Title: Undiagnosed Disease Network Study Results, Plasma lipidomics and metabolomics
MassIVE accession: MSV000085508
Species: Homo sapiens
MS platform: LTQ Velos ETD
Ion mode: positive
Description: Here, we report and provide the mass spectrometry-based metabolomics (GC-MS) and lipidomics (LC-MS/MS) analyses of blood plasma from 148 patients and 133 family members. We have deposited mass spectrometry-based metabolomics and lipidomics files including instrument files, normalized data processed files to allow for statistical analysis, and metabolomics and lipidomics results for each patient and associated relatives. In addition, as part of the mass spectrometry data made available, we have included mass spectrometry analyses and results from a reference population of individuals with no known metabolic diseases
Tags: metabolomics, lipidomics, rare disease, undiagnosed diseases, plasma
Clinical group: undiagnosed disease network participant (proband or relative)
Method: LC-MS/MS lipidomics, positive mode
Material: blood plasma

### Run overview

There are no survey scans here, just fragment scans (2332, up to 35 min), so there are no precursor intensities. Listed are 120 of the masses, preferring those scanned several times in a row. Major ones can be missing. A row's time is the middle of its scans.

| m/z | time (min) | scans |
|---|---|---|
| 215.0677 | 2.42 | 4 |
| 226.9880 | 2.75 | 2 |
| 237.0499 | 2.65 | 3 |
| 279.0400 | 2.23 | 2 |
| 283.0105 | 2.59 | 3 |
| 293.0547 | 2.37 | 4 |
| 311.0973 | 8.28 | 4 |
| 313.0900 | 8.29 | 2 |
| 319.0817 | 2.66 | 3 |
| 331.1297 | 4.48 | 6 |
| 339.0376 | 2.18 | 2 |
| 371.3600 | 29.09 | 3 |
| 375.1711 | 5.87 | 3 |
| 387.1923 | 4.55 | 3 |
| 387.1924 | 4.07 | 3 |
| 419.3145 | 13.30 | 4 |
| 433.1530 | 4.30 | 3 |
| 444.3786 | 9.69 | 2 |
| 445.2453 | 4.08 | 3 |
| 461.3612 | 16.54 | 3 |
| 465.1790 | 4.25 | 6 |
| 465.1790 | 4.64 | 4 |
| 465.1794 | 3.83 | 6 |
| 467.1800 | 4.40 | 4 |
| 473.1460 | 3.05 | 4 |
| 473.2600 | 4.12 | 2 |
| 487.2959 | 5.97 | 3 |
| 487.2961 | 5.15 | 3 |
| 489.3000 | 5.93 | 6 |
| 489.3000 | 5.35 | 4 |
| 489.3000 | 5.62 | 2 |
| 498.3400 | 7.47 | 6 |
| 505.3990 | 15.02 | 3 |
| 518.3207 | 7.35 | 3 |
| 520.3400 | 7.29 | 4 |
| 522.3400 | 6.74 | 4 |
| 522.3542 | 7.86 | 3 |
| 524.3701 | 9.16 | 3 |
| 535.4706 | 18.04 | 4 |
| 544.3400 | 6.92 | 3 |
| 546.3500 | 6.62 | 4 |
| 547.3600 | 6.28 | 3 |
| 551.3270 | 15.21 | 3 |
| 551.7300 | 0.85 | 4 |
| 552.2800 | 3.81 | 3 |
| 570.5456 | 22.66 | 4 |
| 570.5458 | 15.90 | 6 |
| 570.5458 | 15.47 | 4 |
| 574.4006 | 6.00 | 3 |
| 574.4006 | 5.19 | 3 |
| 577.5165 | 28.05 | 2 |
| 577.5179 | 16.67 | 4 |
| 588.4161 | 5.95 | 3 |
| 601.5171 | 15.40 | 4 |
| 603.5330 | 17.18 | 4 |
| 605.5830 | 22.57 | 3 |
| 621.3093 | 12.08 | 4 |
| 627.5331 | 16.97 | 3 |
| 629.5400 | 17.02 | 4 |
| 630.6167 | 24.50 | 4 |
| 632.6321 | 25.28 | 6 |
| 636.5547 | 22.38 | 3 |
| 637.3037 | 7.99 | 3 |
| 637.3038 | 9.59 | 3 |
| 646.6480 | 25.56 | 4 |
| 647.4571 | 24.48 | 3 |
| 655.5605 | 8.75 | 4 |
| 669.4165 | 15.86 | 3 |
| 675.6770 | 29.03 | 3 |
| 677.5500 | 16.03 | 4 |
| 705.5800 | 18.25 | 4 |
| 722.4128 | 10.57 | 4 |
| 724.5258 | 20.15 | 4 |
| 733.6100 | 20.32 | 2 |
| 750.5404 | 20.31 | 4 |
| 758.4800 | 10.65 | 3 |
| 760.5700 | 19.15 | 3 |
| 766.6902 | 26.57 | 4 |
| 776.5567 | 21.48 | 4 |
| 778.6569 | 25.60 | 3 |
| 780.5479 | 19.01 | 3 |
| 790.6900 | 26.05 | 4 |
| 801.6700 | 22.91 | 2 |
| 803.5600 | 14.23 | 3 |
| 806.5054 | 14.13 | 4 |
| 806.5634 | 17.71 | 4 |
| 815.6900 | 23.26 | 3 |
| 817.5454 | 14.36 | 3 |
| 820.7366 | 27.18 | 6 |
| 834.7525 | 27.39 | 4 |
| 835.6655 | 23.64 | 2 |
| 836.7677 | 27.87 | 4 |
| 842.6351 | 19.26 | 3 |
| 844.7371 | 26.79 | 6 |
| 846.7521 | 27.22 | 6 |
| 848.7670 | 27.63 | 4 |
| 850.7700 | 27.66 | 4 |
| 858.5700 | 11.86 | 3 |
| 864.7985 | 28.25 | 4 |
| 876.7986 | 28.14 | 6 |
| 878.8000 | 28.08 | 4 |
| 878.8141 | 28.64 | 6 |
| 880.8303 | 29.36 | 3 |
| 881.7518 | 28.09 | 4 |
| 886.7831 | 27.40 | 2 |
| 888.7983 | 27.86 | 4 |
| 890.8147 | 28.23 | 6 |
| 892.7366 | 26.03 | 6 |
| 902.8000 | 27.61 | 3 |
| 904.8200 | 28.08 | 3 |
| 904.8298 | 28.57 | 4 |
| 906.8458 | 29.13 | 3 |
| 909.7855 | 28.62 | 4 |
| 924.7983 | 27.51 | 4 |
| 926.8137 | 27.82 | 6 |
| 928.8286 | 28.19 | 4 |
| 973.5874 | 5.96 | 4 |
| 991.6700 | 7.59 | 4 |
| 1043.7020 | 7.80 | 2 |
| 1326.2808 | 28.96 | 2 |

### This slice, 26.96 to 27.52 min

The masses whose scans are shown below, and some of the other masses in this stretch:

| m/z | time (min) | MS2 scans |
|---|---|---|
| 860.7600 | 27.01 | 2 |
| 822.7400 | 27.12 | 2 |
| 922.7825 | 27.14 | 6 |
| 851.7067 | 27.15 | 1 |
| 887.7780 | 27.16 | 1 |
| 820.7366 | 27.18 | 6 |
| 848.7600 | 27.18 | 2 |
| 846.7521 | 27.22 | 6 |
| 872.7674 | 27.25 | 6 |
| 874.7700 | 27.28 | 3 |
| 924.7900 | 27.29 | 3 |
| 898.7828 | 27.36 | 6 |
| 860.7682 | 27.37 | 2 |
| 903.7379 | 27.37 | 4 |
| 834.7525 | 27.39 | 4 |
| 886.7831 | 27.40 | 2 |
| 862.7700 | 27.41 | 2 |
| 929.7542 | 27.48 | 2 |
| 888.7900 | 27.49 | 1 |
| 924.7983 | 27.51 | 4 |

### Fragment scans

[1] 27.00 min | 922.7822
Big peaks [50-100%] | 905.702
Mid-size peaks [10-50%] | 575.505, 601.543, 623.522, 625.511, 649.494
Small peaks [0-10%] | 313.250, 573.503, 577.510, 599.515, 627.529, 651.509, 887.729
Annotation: Composition C59H104NO6+; not identified further. Much of the strong signal is not assigned to this ion.

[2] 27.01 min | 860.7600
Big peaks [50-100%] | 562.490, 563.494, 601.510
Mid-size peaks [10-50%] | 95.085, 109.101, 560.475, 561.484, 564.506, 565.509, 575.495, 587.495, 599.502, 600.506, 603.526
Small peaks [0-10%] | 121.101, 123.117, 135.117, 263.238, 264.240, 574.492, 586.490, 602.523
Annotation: Composition C54H100NO6+; not identified further. The selected precursor is its M+2 isotope peak.

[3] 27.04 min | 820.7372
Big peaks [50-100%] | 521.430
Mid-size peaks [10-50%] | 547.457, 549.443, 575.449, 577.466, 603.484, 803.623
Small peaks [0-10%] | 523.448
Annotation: Composition C51H98NO6+; not identified further. A better scan would help confirm this. Much of the strong signal is not assigned to this ion.

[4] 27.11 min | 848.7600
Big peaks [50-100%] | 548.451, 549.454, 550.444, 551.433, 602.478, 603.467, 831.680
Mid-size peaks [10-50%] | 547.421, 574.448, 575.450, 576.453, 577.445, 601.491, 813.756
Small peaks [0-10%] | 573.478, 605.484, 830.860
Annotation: Tentative composition C53H100NO6+. The selected precursor is its M+2 isotope peak.

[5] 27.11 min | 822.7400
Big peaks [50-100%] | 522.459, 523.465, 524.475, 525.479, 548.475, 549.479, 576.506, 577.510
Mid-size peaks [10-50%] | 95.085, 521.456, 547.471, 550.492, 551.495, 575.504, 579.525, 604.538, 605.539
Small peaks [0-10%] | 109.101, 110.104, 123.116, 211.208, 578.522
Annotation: Tentative composition C51H98NO6+. The selected precursor is its M+2 isotope peak.

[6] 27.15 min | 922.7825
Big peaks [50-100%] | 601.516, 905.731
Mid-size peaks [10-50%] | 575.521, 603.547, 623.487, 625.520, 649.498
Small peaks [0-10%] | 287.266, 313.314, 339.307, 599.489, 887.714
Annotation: Tentative composition C59H104NO6+.

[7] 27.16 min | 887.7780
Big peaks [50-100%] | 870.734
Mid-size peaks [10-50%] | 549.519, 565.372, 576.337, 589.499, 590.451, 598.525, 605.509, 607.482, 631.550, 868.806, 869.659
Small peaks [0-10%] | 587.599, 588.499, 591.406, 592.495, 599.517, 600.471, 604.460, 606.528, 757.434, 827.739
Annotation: Tentative composition C55H103N2O6+. This ion alone may not settle the call.

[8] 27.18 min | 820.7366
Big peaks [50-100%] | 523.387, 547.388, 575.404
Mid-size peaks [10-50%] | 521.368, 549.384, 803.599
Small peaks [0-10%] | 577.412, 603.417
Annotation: Composition C51H98NO6+; not identified further. A better scan would help confirm this. Much of the strong signal is not assigned to this ion.

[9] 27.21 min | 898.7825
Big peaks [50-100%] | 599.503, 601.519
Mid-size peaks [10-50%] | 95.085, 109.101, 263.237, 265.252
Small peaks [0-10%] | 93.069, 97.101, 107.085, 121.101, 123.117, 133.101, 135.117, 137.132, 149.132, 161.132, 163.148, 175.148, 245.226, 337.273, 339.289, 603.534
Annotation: Level 3: TG 54:5 | C57H100O6 | [M+NH4]+.
Assigned peaks: 93.069: C7H9+; 95.085: C7H11+; 97.101: C7H13+; 107.085: C8H11+; 109.101: C8H13+; 121.101: C9H13+; 123.117: C9H15+; 135.117: C10H15+; 137.132: C10H17+; 149.132: C11H17+; 163.148: C12H19+; 245.226: C18H29+; 263.237: C18H31O+; 265.252: C18H33O+; 337.273: C21H37O3+; 599.503: C39H67O4+; 601.519: C39H69O4+; 603.534: C39H71O4+

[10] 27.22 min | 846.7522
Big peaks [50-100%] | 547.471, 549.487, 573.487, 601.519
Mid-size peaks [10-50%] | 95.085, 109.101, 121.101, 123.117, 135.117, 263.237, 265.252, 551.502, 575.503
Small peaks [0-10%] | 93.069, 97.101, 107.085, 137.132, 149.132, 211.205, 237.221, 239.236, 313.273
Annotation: [M+NH4]+ of TG 50:3, C53H96O6 (rule-based lipid annotation).
Assigned peaks: 93.069: C7H9+; 95.085: C7H11+; 97.101: C7H13+; 107.085: C8H11+; 109.101: C8H13+; 121.101: C9H13+; 123.117: C9H15+; 135.117: C10H15+; 137.132: C10H17+; 149.132: C11H17+; 211.205: C14H27O+; 237.221: C16H29O+; 239.236: C16H31O+; 263.237: C18H31O+; 265.252: C18H33O+; 313.273: C19H37O3+; 547.471: C35H63O4+; 549.487: C35H65O4+; 551.502: C35H67O4+; 573.487: C37H65O4+; 575.503: C37H67O4+; 601.519: C39H69O4+

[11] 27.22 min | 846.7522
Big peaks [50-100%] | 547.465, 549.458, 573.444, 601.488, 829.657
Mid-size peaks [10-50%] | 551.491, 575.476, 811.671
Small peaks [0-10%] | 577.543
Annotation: Composition C53H100NO6+; not identified further. A better scan would help confirm this. Much of the strong signal is not assigned to this ion.

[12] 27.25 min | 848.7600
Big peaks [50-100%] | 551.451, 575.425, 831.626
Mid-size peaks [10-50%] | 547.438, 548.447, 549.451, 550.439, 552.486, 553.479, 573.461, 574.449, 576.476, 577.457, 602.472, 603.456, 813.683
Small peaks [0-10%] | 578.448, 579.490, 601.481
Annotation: Tentative composition C53H100NO6+. The selected precursor is its M+2 isotope peak.

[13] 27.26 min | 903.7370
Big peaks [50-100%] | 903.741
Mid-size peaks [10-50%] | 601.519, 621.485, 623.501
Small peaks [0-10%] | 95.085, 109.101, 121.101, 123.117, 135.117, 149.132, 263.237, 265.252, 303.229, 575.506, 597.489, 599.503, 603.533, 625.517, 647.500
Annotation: Appears at about the same time as scan 9, and the two masses fit one molecule, C57H100O6, as [M+NH4]+ there and [M+Na]+ here. The ion is then C57H100NaO6+.
Assigned peaks: 95.085: C7H11+; 109.101: C8H13+; 121.101: C9H13+; 123.117: C9H15+; 135.117: C10H15+; 263.237: C18H31O+; 265.252: C18H33O+; 303.229: C18H32NaO2+; 597.489: C39H65O4+; 599.503: C39H67O4+; 601.519: C39H69O4+; 647.500: C41H68NaO4+; 903.741: precursor

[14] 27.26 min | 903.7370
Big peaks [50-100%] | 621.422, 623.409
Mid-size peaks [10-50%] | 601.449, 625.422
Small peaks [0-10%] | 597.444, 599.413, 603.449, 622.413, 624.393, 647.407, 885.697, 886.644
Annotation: Appears at about the same time as scan 9, and together they fit one molecule, C57H100O6, as [M+NH4]+ there and [M+Na]+ here. The ion is then C57H100NaO6+.

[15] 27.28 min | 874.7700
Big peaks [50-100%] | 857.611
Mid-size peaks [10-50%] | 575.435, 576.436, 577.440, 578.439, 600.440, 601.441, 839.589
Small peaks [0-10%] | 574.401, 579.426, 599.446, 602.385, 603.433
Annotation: Tentative composition C55H102NO6+. The selected precursor is its M+2 isotope peak.

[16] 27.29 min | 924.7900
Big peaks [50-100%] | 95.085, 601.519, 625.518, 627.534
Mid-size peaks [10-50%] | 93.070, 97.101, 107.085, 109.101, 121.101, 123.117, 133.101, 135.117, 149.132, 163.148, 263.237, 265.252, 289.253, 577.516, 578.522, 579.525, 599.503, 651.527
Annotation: Tentative composition C59H104NO6+.

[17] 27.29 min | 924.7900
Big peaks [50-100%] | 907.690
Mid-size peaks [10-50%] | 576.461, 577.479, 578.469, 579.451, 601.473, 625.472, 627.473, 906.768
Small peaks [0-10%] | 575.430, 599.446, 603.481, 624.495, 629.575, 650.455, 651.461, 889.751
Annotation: Tentative composition C59H104NO6+. The selected precursor is its M+2 isotope peak.

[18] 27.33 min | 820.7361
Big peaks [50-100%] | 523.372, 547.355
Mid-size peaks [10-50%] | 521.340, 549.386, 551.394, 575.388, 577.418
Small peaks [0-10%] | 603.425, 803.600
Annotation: Composition C51H98NO6+; not identified further. A better scan would help confirm this. Much of the strong signal is not assigned to this ion.

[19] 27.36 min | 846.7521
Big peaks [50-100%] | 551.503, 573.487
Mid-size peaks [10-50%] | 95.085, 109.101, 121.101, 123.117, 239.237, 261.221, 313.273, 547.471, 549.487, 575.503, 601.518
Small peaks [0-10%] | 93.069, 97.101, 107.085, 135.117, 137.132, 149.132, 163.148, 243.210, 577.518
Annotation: [M+NH4]+ of TG 50:3, C53H96O6 (rule-based lipid annotation).
Assigned peaks: 93.069: C7H9+; 95.085: C7H11+; 97.101: C7H13+; 107.085: C8H11+; 109.101: C8H13+; 121.101: C9H13+; 123.117: C9H15+; 135.117: C10H15+; 137.132: C10H17+; 149.132: C11H17+; 163.148: C12H19+; 239.237: C16H31O+; 243.210: C18H27+; 261.221: C18H29O+; 313.273: C19H37O3+; 547.471: C35H63O4+; 549.487: C35H65O4+; 551.503: C35H67O4+; 573.487: C37H65O4+; 575.503: C37H67O4+; 577.518: C37H69O4+; 601.518: C39H69O4+

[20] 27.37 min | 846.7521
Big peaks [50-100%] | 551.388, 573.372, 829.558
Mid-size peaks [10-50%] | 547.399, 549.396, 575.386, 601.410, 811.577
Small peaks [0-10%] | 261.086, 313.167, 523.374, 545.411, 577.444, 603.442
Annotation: Tentative composition C53H100NO6+. A better scan would help confirm this. Much of the strong signal is not assigned to this ion.

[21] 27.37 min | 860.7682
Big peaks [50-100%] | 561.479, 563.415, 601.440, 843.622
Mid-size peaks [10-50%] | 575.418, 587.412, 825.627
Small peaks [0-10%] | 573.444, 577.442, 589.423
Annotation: Tentative composition C54H102NO6+. A better scan would help confirm this. Much of the strong signal is not assigned to this ion.

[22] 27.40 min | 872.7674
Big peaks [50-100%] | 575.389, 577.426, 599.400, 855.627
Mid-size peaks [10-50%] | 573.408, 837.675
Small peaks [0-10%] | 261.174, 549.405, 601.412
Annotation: Tentative composition C55H102NO6+. Much of the strong signal is not assigned to this ion.

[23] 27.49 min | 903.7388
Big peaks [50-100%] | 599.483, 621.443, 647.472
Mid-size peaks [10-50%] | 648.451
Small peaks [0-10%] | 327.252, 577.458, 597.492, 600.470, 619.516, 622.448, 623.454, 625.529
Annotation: This mass peaks at the same time as that of scan 9, and together they fit one molecule, C57H100O6, as [M+NH4]+ there and [M+Na]+ here. The ion is then C57H100NaO6+.

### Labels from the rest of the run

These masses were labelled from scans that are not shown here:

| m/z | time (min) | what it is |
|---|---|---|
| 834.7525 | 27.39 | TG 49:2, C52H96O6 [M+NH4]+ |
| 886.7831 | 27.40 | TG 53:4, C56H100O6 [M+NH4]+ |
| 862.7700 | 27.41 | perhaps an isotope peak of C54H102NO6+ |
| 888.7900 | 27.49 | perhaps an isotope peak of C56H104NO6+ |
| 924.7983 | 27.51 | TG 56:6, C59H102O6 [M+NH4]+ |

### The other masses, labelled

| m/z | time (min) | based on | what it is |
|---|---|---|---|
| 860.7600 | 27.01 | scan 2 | perhaps an isotope peak of C54H100NO6+ |
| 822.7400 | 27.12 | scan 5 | perhaps an isotope peak of C51H98NO6+ |
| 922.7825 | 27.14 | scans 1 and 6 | probably C59H104NO6+ (the spectrum may be mixed) |
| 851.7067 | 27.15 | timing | probably [M+Na]+ of the molecule that gives 846.7521 (TG 50:3) |
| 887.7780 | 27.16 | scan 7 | tentatively C55H103N2O6+ |
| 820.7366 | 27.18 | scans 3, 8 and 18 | probably C51H98NO6+ (the spectrum may be mixed) |
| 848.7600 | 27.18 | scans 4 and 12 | perhaps an isotope peak of C53H100NO6+ |
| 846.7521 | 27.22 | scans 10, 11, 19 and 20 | TG 50:3, C53H96O6 [M+NH4]+ |
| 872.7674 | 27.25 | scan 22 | tentatively C55H102NO6+ (the spectrum may be mixed) |
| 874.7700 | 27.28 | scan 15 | perhaps an isotope peak of C55H102NO6+ |
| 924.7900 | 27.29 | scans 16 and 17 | perhaps an isotope peak of C59H104NO6+ |
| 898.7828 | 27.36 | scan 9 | TG 54:5, C57H100O6 [M+NH4]+ |
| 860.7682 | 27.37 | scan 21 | tentatively C54H102NO6+ (the spectrum may be mixed) |
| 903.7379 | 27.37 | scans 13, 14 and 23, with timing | probably [M+Na]+ of the molecule that gives 898.7828 (TG 54:5) |
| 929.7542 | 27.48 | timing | probably [M+Na]+ of the molecule that gives 924.7983 (TG 56:6) |

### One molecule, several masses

- At 27.22 min, 2 masses probably come from one molecule, TG 50:3 (C53H96O6): 846.7521 [M+NH4]+ and 851.7067 [M+Na]+.
- At 27.36 min, 2 masses probably come from one molecule, TG 54:5 (C57H100O6): 898.7828 [M+NH4]+ and 903.7379 [M+Na]+.
- At 27.51 min, 2 masses probably come from one molecule, TG 56:6 (C59H102O6): 924.7983 [M+NH4]+ and 929.7542 [M+Na]+.